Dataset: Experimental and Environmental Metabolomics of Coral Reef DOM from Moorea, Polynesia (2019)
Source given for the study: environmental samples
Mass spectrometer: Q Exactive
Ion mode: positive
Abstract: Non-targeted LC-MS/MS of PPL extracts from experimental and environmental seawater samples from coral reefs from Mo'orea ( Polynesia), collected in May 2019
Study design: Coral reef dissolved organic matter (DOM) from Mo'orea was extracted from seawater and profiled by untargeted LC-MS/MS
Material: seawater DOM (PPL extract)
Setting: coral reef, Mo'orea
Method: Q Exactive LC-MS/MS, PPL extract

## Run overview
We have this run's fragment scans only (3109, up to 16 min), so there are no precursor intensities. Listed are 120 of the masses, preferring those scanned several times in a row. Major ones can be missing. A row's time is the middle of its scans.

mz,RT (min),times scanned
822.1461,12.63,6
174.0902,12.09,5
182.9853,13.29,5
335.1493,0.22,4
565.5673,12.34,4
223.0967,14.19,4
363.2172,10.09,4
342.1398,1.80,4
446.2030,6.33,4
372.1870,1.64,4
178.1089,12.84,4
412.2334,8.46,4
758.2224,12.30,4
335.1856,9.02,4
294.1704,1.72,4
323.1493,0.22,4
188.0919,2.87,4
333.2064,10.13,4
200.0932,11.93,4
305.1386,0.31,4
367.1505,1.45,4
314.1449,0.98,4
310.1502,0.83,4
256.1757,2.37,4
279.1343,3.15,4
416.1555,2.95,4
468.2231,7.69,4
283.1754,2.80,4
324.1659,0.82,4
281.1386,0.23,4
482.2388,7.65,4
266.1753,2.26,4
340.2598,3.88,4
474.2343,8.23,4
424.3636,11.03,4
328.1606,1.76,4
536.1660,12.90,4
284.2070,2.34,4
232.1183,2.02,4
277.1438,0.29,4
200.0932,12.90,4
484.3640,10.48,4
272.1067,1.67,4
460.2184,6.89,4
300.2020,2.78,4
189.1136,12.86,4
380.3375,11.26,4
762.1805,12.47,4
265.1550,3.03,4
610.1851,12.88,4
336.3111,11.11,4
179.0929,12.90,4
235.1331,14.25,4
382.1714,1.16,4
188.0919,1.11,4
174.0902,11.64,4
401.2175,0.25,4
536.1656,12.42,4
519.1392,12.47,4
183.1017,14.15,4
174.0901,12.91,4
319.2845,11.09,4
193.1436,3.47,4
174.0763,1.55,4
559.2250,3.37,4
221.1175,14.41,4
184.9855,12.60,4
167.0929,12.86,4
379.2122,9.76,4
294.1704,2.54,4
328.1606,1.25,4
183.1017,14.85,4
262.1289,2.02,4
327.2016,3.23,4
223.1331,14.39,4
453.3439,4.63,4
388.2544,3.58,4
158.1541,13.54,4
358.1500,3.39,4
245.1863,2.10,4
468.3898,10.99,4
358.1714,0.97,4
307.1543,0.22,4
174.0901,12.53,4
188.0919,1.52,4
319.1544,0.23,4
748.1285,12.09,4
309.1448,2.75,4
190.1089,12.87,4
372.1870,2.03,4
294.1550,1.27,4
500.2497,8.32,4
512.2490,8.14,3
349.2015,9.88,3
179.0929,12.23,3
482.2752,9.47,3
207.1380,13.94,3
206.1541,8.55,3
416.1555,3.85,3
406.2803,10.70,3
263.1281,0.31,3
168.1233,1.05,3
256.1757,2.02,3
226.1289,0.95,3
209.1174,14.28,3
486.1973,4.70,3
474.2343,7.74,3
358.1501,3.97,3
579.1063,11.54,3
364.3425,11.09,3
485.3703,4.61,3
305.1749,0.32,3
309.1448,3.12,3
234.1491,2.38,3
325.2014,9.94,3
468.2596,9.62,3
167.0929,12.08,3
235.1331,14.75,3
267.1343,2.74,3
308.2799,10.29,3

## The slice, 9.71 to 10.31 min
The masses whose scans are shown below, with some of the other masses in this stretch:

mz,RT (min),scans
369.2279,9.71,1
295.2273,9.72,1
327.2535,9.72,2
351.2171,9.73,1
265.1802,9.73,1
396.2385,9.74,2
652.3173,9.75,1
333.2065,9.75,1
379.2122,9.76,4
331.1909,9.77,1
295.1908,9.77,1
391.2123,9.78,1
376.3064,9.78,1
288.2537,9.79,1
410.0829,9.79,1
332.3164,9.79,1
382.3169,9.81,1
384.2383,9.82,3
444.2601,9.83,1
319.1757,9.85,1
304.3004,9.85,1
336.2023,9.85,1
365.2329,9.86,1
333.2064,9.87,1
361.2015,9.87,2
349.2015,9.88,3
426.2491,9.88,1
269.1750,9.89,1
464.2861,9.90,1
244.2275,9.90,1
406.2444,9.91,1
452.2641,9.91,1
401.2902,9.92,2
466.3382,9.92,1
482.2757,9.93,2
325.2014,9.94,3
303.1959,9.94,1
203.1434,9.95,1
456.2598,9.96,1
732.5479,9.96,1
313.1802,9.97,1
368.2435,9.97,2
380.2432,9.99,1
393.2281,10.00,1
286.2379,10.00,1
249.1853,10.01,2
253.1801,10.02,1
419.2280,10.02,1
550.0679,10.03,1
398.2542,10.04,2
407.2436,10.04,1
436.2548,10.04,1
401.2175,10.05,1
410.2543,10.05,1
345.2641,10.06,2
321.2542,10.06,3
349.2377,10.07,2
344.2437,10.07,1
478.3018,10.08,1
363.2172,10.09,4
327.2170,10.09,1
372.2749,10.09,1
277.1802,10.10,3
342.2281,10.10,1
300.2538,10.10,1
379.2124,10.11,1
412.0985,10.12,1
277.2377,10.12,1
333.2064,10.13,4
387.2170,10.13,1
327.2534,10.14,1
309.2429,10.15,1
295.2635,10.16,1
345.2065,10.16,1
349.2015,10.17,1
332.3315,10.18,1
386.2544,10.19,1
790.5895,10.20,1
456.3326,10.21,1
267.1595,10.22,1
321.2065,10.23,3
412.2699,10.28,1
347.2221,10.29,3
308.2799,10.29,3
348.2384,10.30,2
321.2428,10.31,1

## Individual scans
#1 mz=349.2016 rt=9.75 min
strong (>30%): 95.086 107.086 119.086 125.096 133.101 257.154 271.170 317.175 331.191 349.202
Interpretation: Ion formula C20H29O5+; adduct and structure open. (p = 1.00).
Fragment ions: 95.086 = C7H11+; 107.086 = C8H11+; 119.086 = C9H11+; 125.096 = C8H13O+; 133.101 = C10H13+; 257.154 = C17H21O2+ (loss of C3H8O3); 271.170 = C18H23O2+ (loss of C2H6O3); 317.175 = C19H25O4+ (loss of CH4O); 331.191 = C20H27O4+ (loss of H2O); 349.202 = C20H29O5+ (precursor)

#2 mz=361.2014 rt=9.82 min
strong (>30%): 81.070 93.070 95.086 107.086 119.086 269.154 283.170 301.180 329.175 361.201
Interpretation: Ion formula C21H29O5+; adduct and structure open. (p = 1.00).
Fragment ions: 81.070 = C6H9+; 93.070 = C7H9+; 95.086 = C7H11+; 107.086 = C8H11+; 119.086 = C9H11+; 269.154 = C18H21O2+ (loss of C3H8O3); 283.170 = C19H23O2+ (loss of C2H6O3); 301.180 = C19H25O3+ (loss of C2H4O2); 329.175 = C20H25O4+ (loss of CH4O); 361.201 = C21H29O5+ (precursor)

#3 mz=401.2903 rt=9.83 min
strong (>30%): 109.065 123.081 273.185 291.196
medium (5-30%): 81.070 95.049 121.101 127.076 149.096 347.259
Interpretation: Precursor loses 3 H2O to 347.259. By mass alone: 149.096 C10H13O+, 127.076 C7H11O2+, 123.081 C8H11O+, 121.101 C9H13+, 109.065 C7H9O+, 95.049 C6H7O+, 81.070 C6H9+. Candidate ion formulas, none certain: C22H41O6+ 0.48.

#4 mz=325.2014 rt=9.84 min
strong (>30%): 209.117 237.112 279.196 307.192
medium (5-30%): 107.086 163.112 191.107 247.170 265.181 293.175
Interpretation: Ion formula C18H29O5+; adduct and structure open. (p = 0.97).
Fragment ions: 107.086 = C8H11+; 163.112 = C11H15O+; 191.107 = C12H15O2+; 209.117 = C12H17O3+; 237.112 = C13H17O4+ (loss of C5H12O); 247.170 = C16H23O2+ (loss of C2H6O3); 265.181 = C16H25O3+ (loss of C2H4O2); 279.196 = C17H27O3+ (loss of CH2O2); 293.175 = C17H25O4+ (loss of CH4O); 307.192 = C18H27O4+ (loss of H2O)

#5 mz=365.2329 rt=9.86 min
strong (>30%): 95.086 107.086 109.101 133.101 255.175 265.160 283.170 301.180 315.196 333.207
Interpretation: Ion C21H33O5+, likely [M+H]+ of C21H32O5; structure open. (p = 0.88).
Fragment ions: 95.086 = C7H11+; 107.086 = C8H11+; 109.101 = C8H13+; 133.101 = C10H13+; 255.175 = C18H23O+; 265.160 = C19H21O+; 283.170 = C19H23O2+; 301.180 = C19H25O3+; 315.196 = C20H27O3+; 333.207 = C20H29O4+ (loss of CH4O)

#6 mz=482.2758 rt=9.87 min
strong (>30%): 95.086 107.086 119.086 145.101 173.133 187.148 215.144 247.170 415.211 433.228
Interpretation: Ion C25H40NO8+, likely [M+NH4]+ of C25H36O8; structure open. (p = 0.98).
Fragment ions: 95.086 = C7H11+; 107.086 = C8H11+; 119.086 = C9H11+; 145.101 = C11H13+; 173.133 = C13H17+; 187.148 = C14H19+; 215.144 = C15H19O+; 247.170 = C16H23O2+; 415.211 = C24H31O6+

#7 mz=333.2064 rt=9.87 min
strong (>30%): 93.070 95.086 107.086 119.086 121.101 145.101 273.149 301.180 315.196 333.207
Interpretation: Ion formula C20H29O4+; adduct and structure open. (p = 1.00).
Fragment ions: 93.070 = C7H9+; 95.086 = C7H11+; 107.086 = C8H11+; 119.086 = C9H11+; 121.101 = C9H13+; 145.101 = C11H13+; 273.149 = C17H21O3+ (loss of C3H8O); 301.180 = C19H25O3+ (loss of CH4O); 315.196 = C20H27O3+ (loss of H2O); 333.207 = C20H29O4+ (precursor)

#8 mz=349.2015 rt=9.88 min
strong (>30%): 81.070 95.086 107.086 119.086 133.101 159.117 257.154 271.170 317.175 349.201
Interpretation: Ion formula C20H29O5+; adduct and structure open. (p = 1.00).
Fragment ions: 81.070 = C6H9+; 95.086 = C7H11+; 107.086 = C8H11+; 119.086 = C9H11+; 133.101 = C10H13+; 159.117 = C12H15+; 257.154 = C17H21O2+ (loss of C3H8O3); 271.170 = C18H23O2+ (loss of C2H6O3); 317.175 = C19H25O4+ (loss of CH4O); 349.201 = C20H29O5+ (precursor)

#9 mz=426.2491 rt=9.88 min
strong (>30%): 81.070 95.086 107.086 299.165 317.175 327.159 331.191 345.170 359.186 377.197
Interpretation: Ion C22H36NO7+, likely [M+NH4]+ of C22H32O7; structure open. (p = 0.99).
Fragment ions: 81.070 = C6H9+; 95.086 = C7H11+; 107.086 = C8H11+; 299.165 = C19H23O3+; 317.175 = C19H25O4+; 327.159 = C20H23O4+; 331.191 = C20H27O4+; 345.170 = C20H25O5+; 359.186 = C21H27O5+; 377.197 = C21H29O6+

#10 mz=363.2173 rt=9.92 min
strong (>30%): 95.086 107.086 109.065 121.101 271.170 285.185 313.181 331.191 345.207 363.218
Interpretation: Ion formula C21H31O5+; adduct and structure open. (p = 0.99).
Fragment ions: 95.086 = C7H11+; 107.086 = C8H11+; 109.065 = C7H9O+; 121.101 = C9H13+; 271.170 = C18H23O2+ (loss of C3H8O3); 285.185 = C19H25O2+ (loss of C2H6O3); 313.181 = C20H25O3+; 331.191 = C20H27O4+ (loss of CH4O); 345.207 = C21H29O4+ (loss of H2O); 363.218 = C21H31O5+ (precursor)

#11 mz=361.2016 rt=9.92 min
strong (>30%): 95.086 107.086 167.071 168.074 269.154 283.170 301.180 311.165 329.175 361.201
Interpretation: Ion formula C21H29O5+; adduct and structure open. (p = 1.00).
Fragment ions: 95.086 = C7H11+; 107.086 = C8H11+; 167.071 = C9H11O3+; 269.154 = C18H21O2+ (loss of C3H8O3); 283.170 = C19H23O2+ (loss of C2H6O3); 301.180 = C19H25O3+ (loss of C2H4O2); 311.165 = C20H23O3+; 329.175 = C20H25O4+ (loss of CH4O); 361.201 = C21H29O5+ (precursor)

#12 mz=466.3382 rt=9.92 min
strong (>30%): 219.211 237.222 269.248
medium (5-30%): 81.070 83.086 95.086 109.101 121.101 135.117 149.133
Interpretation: Ion C23H48NO8+, likely [M+NH4]+ of C23H44O8; structure open. (p = 0.99). Likely class: Fatty Acyls.
Fragment ions: 81.070 = C6H9+; 83.086 = C6H11+; 95.086 = C7H11+; 109.101 = C8H13+; 121.101 = C9H13+; 135.117 = C10H15+; 149.133 = C11H17+; 219.211 = C16H27+; 237.222 = C16H29O+; 269.248 = C17H33O2+

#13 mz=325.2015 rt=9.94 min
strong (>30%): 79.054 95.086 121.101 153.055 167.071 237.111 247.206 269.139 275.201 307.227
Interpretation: Ion C18H29O5+, likely [M+H]+ of C18H28O5; structure open. (p = 0.84).
Fragment ions: 79.054 = C6H7+; 95.086 = C7H11+; 121.101 = C9H13+; 153.055 = C8H9O3+; 167.071 = C9H11O3+; 237.111 = C13H17O4+ (loss of C5H12O); 247.206 = C17H27O+ (loss of CH2O4); 269.139 = C14H21O5+ (loss of C4H8)

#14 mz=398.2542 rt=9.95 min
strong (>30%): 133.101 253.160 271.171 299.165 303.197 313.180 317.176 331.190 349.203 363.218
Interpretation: Ion C21H36NO6+, likely [M+NH4]+ of C21H32O6; structure open. (p = 1.00).
Fragment ions: 133.101 = C10H13+; 253.160 = C18H21O+; 271.171 = C18H23O2+; 299.165 = C19H23O3+; 313.180 = C20H25O3+; 317.176 = C19H25O4+; 331.190 = C20H27O4+; 363.218 = C21H31O5+ (loss of H2O + NH3)

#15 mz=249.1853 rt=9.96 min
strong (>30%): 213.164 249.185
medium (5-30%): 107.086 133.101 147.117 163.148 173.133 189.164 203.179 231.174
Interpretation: Ion C16H25O2+, likely [M+H]+ of C16H24O2; structure open. (p = 0.77).
Fragment ions: 107.086 = C8H11+; 133.101 = C10H13+; 147.117 = C11H15+; 163.148 = C12H19+ (loss of C4H6O2); 173.133 = C13H17+ (loss of C3H8O2); 189.164 = C14H21+ (loss of C2H4O2); 203.179 = C15H23+ (loss of CH2O2); 213.164 = C16H21+ (loss of 2 H2O); 231.174 = C16H23O+ (loss of H2O); 249.185 = C16H25O2+ (precursor)

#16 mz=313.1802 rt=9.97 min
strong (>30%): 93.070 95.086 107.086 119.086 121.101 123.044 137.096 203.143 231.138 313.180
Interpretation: Ion formula C20H25O3+; adduct and structure open. (p = 1.00).
Fragment ions: 93.070 = C7H9+; 95.086 = C7H11+; 107.086 = C8H11+; 119.086 = C9H11+; 121.101 = C9H13+; 123.044 = C7H7O2+; 137.096 = C9H13O+; 203.143 = C14H19O+; 231.138 = C15H19O2+ (loss of C5H6O); 313.180 = C20H25O3+ (precursor)

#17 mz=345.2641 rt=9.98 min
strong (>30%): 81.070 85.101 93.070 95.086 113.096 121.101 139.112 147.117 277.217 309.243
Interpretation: Tentatively the lipid FA 18:1;O3 methyl ester (C19H36O5, [M+H]+). (p = 0.53).
Fragment ions: 81.070 = C6H9+; 85.101 = C6H13+; 93.070 = C7H9+; 95.086 = C7H11+; 113.096 = C7H13O+; 121.101 = C9H13+; 139.112 = C9H15O+; 147.117 = C11H15+; 277.217 = C18H29O2+; 309.243 = C19H33O3+ (loss of 2 H2O)

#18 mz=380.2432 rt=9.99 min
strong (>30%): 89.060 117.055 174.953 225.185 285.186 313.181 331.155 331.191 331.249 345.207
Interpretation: Ion C21H34NO5+, likely [M+NH4]+ of C21H30O5; structure open. (p = 0.99).
Fragment ions: 117.055 = C5H9O3+; 225.185 = C14H25O2+; 285.186 = C19H25O2+; 313.181 = C20H25O3+; 331.191 = C20H27O4+; 345.207 = C21H29O4+ (loss of H2O + NH3)

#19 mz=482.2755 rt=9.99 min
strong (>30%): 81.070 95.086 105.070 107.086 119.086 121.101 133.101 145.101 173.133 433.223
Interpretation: Ion C25H40NO8+, likely [M+NH4]+ of C25H36O8; structure open. (p = 0.94).
Fragment ions: 81.070 = C6H9+; 95.086 = C7H11+; 105.070 = C8H9+; 107.086 = C8H11+; 119.086 = C9H11+; 121.101 = C9H13+; 133.101 = C10H13+; 145.101 = C11H13+; 173.133 = C13H17+; 433.223 = C24H33O7+
Ranked candidates for C25H36O8 [M+NH4]+: fumigatonoid B, CC1C2C(=O)OC(C)(C2O)C23OOCC45CCC(=O)OC(C)(C)C4CCC(C)C5(CC12C)O3 0.09; fumigatonoid C, CC1C2C(=O)OC(C)(OC34OCC56CCC(=O)OC(C)(C)C5CCC(C)C6(CC13C)O4)C2O 0.05; none of these 0.86

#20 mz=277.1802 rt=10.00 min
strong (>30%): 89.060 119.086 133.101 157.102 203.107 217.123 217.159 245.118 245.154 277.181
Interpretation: Ion formula C17H25O3+; adduct and structure open. (p = 1.00).
Fragment ions: 119.086 = C9H11+; 133.101 = C10H13+; 157.102 = C12H13+; 203.107 = C13H15O2+ (loss of C4H10O); 217.123 = C14H17O2+ (loss of C3H8O); 217.159 = C15H21O+ (loss of C2H4O2); 245.154 = C16H21O2+ (loss of CH4O); 277.181 = C17H25O3+ (precursor)

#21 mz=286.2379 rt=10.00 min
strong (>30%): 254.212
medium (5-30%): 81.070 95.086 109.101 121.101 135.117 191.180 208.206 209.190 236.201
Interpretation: Ion C16H32NO3+, likely [M+H]+ of C16H31NO3; structure open. (p = 0.99).
Fragment ions: 81.070 = C6H9+; 95.086 = C7H11+; 109.101 = C8H13+; 121.101 = C9H13+; 135.117 = C10H15+; 191.180 = C14H23+; 208.206 = C14H26N+ (loss of C2H6O3); 209.190 = C14H25O+ (loss of C2H7NO2); 236.201 = C15H26NO+; 254.212 = C15H28NO2+ (loss of CH4O)

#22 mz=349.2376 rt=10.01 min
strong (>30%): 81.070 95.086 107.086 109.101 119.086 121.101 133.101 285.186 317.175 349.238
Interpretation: Ion formula C21H33O4+; adduct and structure open. (p = 1.00).
Fragment ions: 81.070 = C6H9+; 95.086 = C7H11+; 107.086 = C8H11+; 109.101 = C8H13+; 119.086 = C9H11+; 121.101 = C9H13+; 133.101 = C10H13+; 285.186 = C19H25O2+; 349.238 = C21H33O4+ (precursor)

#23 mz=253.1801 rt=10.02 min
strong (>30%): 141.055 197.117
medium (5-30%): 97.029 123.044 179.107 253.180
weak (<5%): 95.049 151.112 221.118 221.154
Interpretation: Ion C15H25O3+, likely [M+H]+ of C15H24O3; structure open. (p = 0.95).
Fragment ions: 97.029 = C5H5O2+; 123.044 = C7H7O2+; 141.055 = C7H9O3+; 179.107 = C11H15O2+ (loss of C4H10O); 197.117 = C11H17O3+ (loss of C4H8); 253.180 = C15H25O3+ (precursor)

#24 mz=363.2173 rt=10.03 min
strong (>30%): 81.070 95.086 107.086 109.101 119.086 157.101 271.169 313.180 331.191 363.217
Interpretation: Comes out with scan 14, and the two masses fit one molecule, C21H32O6, as [M+NH4]+ there and [M+H-H2O]+ here. So this ion is probably C21H31O5+.
Fragment ions: 81.070 = C6H9+; 95.086 = C7H11+; 107.086 = C8H11+; 109.101 = C8H13+; 119.086 = C9H11+; 157.101 = C12H13+; 271.169 = C18H23O2+ (loss of C3H8O3); 313.180 = C20H25O3+; 331.191 = C20H27O4+ (loss of CH4O); 363.217 = C21H31O5+ (precursor)

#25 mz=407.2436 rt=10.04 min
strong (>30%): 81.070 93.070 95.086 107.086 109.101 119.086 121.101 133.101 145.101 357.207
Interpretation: Ion C23H35O6+, likely [M+H]+ of C23H34O6; structure open. (p = 0.87).
Fragment ions: 81.070 = C6H9+; 93.070 = C7H9+; 95.086 = C7H11+; 107.086 = C8H11+; 109.101 = C8H13+; 119.086 = C9H11+; 121.101 = C9H13+; 133.101 = C10H13+; 145.101 = C11H13+; 357.207 = C22H29O4+

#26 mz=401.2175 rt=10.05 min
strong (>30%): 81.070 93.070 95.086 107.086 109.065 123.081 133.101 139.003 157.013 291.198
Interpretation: Ion formula C20H33O8+; adduct and structure open. (p = 0.95).
Fragment ions: 81.070 = C6H9+; 93.070 = C7H9+; 95.086 = C7H11+; 107.086 = C8H11+; 109.065 = C7H9O+; 123.081 = C8H11O+; 133.101 = C10H13+; 157.013 = C6H5O5+

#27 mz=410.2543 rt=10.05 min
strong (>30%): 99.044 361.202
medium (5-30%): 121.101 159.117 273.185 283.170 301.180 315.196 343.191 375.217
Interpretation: Best ion formula, uncertain: C22H36NO6+. (p = 0.85).
Fragment ions: 99.044 = C5H7O2+; 121.101 = C9H13+; 159.117 = C12H15+; 273.185 = C18H25O2+; 283.170 = C19H23O2+; 301.180 = C19H25O3+; 315.196 = C20H27O3+; 343.191 = C21H27O4+; 361.202 = C21H29O5+; 375.217 = C22H31O5+ (loss of H2O + NH3)

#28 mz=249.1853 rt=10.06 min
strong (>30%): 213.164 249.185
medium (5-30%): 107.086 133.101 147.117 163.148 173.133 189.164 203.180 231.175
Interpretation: Ion formula C16H25O2+; adduct and structure open. (p = 1.00).
Fragment ions: 107.086 = C8H11+; 133.101 = C10H13+; 147.117 = C11H15+; 163.148 = C12H19+ (loss of C4H6O2); 173.133 = C13H17+ (loss of C3H8O2); 189.164 = C14H21+ (loss of C2H4O2); 203.180 = C15H23+ (loss of CH2O2); 213.164 = C16H21+ (loss of 2 H2O); 231.175 = C16H23O+ (loss of H2O); 249.185 = C16H25O2+ (precursor)

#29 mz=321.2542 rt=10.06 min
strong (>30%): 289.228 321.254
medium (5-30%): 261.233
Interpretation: Ion C19H33N2O2+, likely [M+H]+ of C19H32N2O2; structure open. (p = 0.96).
Fragment ions: 261.233 = C17H29N2+ (loss of C2H4O2); 289.228 = C18H29N2O+ (loss of CH4O); 321.254 = C19H33N2O2+ (precursor)

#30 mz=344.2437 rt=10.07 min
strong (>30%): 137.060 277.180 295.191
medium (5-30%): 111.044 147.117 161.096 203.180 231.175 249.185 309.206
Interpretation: Ion formula C18H34NO5+; adduct and structure open. (p = 1.00).
Fragment ions: 111.044 = C6H7O2+; 137.060 = C8H9O2+; 147.117 = C11H15+; 161.096 = C11H13O+; 203.180 = C15H23+; 231.175 = C16H23O+; 249.185 = C16H25O2+; 277.180 = C17H25O3+; 295.191 = C17H27O4+; 309.206 = C18H29O4+ (loss of H2O + NH3)

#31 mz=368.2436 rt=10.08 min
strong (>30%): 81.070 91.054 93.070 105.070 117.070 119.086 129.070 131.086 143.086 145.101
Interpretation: Ion formula C20H34NO5+; adduct and structure open. (p = 1.00).
Fragment ions: 81.070 = C6H9+; 91.054 = C7H7+; 93.070 = C7H9+; 105.070 = C8H9+; 117.070 = C9H9+; 119.086 = C9H11+; 129.070 = C10H9+; 131.086 = C10H11+; 143.086 = C11H11+; 145.101 = C11H13+

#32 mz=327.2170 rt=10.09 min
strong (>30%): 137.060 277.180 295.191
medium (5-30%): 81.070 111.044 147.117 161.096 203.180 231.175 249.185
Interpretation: Ion C18H31O5+, likely [M+H]+ of C18H30O5; structure open. (p = 0.97).
Fragment ions: 81.070 = C6H9+; 111.044 = C6H7O2+; 137.060 = C8H9O2+; 147.117 = C11H15+; 161.096 = C11H13O+; 203.180 = C15H23+; 231.175 = C16H23O+; 249.185 = C16H25O2+ (loss of C2H6O3); 277.180 = C17H25O3+; 295.191 = C17H27O4+ (loss of CH4O)
Ranked candidates for C18H30O5 [M+H]+: 11-(2-methoxy-3,4-dimethyl-5-oxofuran-2-yl)undecanoic acid, COC1(CCCCCCCCCCC(=O)O)OC(=O)C(C)=C1C 0.41; COC(=O)CCCCCCCCCCC1(O)OC(=O)C(C)=C1C 0.11; none of these 0.48

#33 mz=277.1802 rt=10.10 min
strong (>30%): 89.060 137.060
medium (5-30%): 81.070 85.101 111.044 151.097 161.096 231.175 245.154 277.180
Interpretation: Ion formula C17H25O3+; adduct and structure open. (p = 1.00).
Fragment ions: 81.070 = C6H9+; 85.101 = C6H13+; 111.044 = C6H7O2+; 137.060 = C8H9O2+; 161.096 = C11H13O+; 231.175 = C16H23O+ (loss of CH2O2); 245.154 = C16H21O2+ (loss of CH4O); 277.180 = C17H25O3+ (precursor)

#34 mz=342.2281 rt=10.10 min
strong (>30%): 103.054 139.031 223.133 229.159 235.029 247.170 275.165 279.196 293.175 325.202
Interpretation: Ion C18H32NO5+, likely [M+NH4]+ of C18H28O5; structure open. (p = 0.93).
Fragment ions: 103.054 = C8H7+; 223.133 = C13H19O3+; 229.159 = C16H21O+; 247.170 = C16H23O2+; 275.165 = C17H23O3+; 279.196 = C17H27O3+ (loss of CH5NO2); 293.175 = C17H25O4+; 325.202 = C18H29O5+ (loss of NH3)

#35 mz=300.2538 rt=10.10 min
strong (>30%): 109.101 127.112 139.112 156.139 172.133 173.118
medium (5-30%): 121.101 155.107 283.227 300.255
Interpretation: Ion formula C17H34NO3+; adduct and structure open. (p = 0.99).
Fragment ions: 109.101 = C8H13+; 121.101 = C9H13+; 127.112 = C8H15O+; 139.112 = C9H15O+; 155.107 = C9H15O2+; 156.139 = C9H18NO+; 172.133 = C9H18NO2+; 173.118 = C9H17O3+; 283.227 = C17H31O3+ (loss of NH3); 300.255 = C17H34NO3+ (precursor)

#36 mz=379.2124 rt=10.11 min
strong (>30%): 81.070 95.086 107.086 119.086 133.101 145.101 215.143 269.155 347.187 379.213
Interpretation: Ion formula C21H31O6+; adduct and structure open. (p = 0.99).
Fragment ions: 81.070 = C6H9+; 95.086 = C7H11+; 107.086 = C8H11+; 119.086 = C9H11+; 133.101 = C10H13+; 145.101 = C11H13+; 215.143 = C15H19O+; 269.155 = C18H21O2+; 347.187 = C20H27O5+ (loss of CH4O); 379.213 = C21H31O6+ (precursor)

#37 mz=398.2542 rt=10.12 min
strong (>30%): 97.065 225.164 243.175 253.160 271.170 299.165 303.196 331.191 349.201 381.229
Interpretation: Ion C21H36NO6+, likely [M+NH4]+ of C21H32O6; structure open. (p = 1.00).
Fragment ions: 97.065 = C6H9O+; 271.170 = C18H23O2+; 299.165 = C19H23O3+; 303.196 = C19H27O3+; 331.191 = C20H27O4+; 349.201 = C20H29O5+; 381.229 = C21H33O6+ (loss of NH3)

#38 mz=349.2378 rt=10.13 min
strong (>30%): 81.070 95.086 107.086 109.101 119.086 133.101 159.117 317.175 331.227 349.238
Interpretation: Ion formula C21H33O4+; adduct and structure open. (p = 1.00).
Fragment ions: 81.070 = C6H9+; 95.086 = C7H11+; 107.086 = C8H11+; 109.101 = C8H13+; 119.086 = C9H11+; 133.101 = C10H13+; 159.117 = C12H15+; 331.227 = C21H31O3+ (loss of H2O); 349.238 = C21H33O4+ (precursor)

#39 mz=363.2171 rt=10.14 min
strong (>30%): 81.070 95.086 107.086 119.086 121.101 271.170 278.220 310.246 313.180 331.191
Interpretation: Comes out with scan 14, and the two masses fit one molecule, C21H32O6, as [M+NH4]+ there and [M+H-H2O]+ here. The ion is then C21H31O5+.
Fragment ions: 81.070 = C6H9+; 95.086 = C7H11+; 107.086 = C8H11+; 119.086 = C9H11+; 121.101 = C9H13+; 271.170 = C18H23O2+ (loss of C3H8O3); 313.180 = C20H25O3+; 331.191 = C20H27O4+ (loss of CH4O)

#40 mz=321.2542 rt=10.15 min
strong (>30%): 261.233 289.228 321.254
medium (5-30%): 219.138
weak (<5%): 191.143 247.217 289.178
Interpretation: Ion C19H33N2O2+, likely [M+H]+ of C19H32N2O2; structure open. (p = 0.95).
Fragment ions: 219.138 = C14H19O2+; 261.233 = C17H29N2+ (loss of C2H4O2); 289.228 = C18H29N2O+ (loss of CH4O); 321.254 = C19H33N2O2+ (precursor)

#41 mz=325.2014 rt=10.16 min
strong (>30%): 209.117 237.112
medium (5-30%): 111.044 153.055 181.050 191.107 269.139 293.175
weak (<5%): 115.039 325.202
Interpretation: Ion C18H29O5+, likely [M+H]+ of C18H28O5; structure open. (p = 0.84).
Fragment ions: 111.044 = C6H7O2+; 153.055 = C8H9O3+; 181.050 = C9H9O4+; 191.107 = C12H15O2+; 209.117 = C12H17O3+; 237.112 = C13H17O4+ (loss of C5H12O); 269.139 = C14H21O5+ (loss of C4H8); 293.175 = C17H25O4+ (loss of CH4O); 325.202 = C18H29O5+ (precursor)

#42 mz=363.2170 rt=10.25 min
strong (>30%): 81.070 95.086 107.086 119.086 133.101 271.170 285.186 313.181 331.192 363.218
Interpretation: This mass peaks at the same time as that of scan 14, and together they fit one molecule, C21H32O6, as [M+NH4]+ there and [M+H-H2O]+ here. That would make the ion C21H31O5+.
Fragment ions: 81.070 = C6H9+; 95.086 = C7H11+; 107.086 = C8H11+; 119.086 = C9H11+; 133.101 = C10H13+; 271.170 = C18H23O2+ (loss of C3H8O3); 285.186 = C19H25O2+ (loss of C2H6O3); 313.181 = C20H25O3+; 331.192 = C20H27O4+ (loss of CH4O); 363.218 = C21H31O5+ (precursor)

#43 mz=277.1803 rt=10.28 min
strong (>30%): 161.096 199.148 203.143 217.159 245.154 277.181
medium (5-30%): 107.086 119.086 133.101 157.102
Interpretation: Ion formula C17H25O3+; adduct and structure open. (p = 1.00).
Fragment ions: 107.086 = C8H11+; 119.086 = C9H11+; 133.101 = C10H13+; 157.102 = C12H13+; 161.096 = C11H13O+; 199.148 = C15H19+ (loss of C2H6O3); 203.143 = C14H19O+ (loss of C3H6O2); 217.159 = C15H21O+ (loss of C2H4O2); 245.154 = C16H21O2+ (loss of CH4O); 277.181 = C17H25O3+ (precursor)

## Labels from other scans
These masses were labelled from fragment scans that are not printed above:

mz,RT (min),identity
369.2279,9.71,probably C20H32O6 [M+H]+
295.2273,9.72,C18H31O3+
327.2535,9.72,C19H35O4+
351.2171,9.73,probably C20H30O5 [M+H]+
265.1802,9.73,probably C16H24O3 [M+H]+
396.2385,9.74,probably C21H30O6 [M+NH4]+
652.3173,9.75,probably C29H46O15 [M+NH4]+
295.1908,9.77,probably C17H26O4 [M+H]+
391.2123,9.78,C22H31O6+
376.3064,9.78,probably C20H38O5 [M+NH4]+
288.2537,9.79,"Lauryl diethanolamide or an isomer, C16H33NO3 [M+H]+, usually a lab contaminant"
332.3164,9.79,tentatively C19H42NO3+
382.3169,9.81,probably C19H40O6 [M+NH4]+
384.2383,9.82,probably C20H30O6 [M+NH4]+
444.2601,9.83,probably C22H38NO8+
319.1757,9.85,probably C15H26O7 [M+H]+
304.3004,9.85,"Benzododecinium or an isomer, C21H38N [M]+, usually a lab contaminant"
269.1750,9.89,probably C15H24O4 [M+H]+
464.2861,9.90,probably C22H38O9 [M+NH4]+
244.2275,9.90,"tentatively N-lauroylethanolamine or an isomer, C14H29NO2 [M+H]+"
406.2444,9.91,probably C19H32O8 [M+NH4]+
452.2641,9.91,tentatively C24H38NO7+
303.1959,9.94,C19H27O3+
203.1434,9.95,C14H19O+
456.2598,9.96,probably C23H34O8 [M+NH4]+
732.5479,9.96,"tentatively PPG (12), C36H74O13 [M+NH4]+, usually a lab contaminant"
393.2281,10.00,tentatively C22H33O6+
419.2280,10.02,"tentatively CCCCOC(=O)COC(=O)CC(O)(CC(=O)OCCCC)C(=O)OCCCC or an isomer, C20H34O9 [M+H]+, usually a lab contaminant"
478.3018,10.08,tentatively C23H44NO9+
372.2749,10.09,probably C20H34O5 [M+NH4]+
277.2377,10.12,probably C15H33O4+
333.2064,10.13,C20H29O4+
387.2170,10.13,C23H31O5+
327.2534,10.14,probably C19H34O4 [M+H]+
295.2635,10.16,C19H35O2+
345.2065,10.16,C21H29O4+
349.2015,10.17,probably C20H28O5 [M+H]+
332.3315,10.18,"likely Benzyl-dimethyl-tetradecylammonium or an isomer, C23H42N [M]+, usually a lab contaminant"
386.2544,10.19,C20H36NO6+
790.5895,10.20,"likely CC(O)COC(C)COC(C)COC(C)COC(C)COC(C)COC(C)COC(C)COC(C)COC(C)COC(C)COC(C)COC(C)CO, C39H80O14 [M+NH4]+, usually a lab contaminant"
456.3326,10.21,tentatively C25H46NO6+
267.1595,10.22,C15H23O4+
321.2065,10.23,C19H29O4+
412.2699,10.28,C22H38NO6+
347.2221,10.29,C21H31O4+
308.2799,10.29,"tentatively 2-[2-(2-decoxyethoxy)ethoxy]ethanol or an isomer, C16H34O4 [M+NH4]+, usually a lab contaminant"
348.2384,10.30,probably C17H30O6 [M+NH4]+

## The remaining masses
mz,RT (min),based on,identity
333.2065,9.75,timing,probably [M+H-2H2O]+ of the molecule that gives 369.2279 (C20H32O6)
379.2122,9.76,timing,probably [M+H]+ of the molecule that gives 396.2385 (C21H30O6)
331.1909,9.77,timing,probably [M+H-2H2O]+ of the molecule that gives 384.2383 (C20H30O6)
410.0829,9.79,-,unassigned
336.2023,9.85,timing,probably [M+NH4]+ of the molecule that gives 319.1757 (C15H26O7)
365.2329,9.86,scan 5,probably C21H32O5 [M+H]+
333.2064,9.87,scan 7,C20H29O4+
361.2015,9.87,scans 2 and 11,C21H29O5+
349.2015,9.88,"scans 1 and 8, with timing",probably [M+H-H2O]+ of the molecule that gives 384.2383 (C20H30O6)
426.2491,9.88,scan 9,probably C22H32O7 [M+NH4]+
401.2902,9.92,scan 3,unassigned
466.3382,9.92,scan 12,probably C23H44O8 [M+NH4]+
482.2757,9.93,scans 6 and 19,probably C25H36O8 [M+NH4]+
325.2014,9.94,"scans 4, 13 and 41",probably C18H28O5 [M+H]+
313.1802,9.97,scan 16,C20H25O3+
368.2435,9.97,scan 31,C20H34NO5+
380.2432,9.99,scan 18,probably C21H30O5 [M+NH4]+
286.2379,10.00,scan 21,probably C16H31NO3 [M+H]+
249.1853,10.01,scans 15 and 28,probably C16H24O2 [M+H]+
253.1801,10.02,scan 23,probably C15H24O3 [M+H]+
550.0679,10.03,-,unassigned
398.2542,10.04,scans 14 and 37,probably C21H32O6 [M+NH4]+
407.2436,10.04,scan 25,probably C23H34O6 [M+H]+
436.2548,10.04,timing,"probably [M+NH4]+ of the molecule that gives 419.2280 (C20H34O9), usually a lab contaminant"
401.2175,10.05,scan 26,C20H33O8+
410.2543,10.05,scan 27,tentatively C22H36NO6+
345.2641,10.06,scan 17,"tentatively FA 18:1;O3 methyl ester, C19H36O5 [M+H]+"
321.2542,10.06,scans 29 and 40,probably C19H32N2O2 [M+H]+
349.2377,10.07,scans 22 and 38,C21H33O4+
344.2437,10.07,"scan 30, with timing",probably [M+NH4]+ of the molecule that gives 327.2170 (C18H30O5)
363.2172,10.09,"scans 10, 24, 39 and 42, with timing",probably [M+H-H2O]+ of the molecule that gives 398.2542 (C21H32O6)
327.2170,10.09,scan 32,probably C18H30O5 [M+H]+
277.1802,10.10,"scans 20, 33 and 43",C17H25O3+
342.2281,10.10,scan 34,probably C18H28O5 [M+NH4]+
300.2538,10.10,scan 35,C17H34NO3+
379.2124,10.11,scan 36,C21H31O6+
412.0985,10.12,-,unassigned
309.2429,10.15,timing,probably [M+H-H2O]+ of the molecule that gives 327.2534 (C19H34O4)
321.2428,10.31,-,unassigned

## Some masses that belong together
- At 9.71 min, 2 masses probably come from one molecule, C20H32O6: 369.2279 [M+H]+ and 333.2065 [M+H-2H2O]+.
- At 9.74 min, 2 masses probably come from one molecule, C21H30O6: 396.2385 [M+NH4]+ and 379.2122 [M+H]+.
- At 9.82 min, 3 masses probably come from one molecule, C20H30O6: 384.2383 [M+NH4]+, 349.2015 [M+H-H2O]+ and 331.1909 [M+H-2H2O]+.
- At 9.85 min, 2 masses probably come from one molecule, C15H26O7: 319.1757 [M+H]+ and 336.2023 [M+NH4]+.
- At 10.02 min, 2 masses probably come from one molecule, tentatively CCCCOC(=O)COC(=O)CC(O)(CC(=O)OCCCC)C(=O)OCCCC or an isomer (C20H34O9), usually a lab contaminant: 419.2280 [M+H]+ and 436.2548 [M+NH4]+.
- At 10.04 min, 2 masses probably come from one molecule, C21H32O6: 398.2542 [M+NH4]+ and 363.2172 [M+H-H2O]+.
- At 10.09 min, 2 masses probably come from one molecule, C18H30O5: 327.2170 [M+H]+ and 344.2437 [M+NH4]+.
- At 10.14 min, 2 masses probably come from one molecule, C19H34O4: 327.2534 [M+H]+ and 309.2429 [M+H-H2O]+.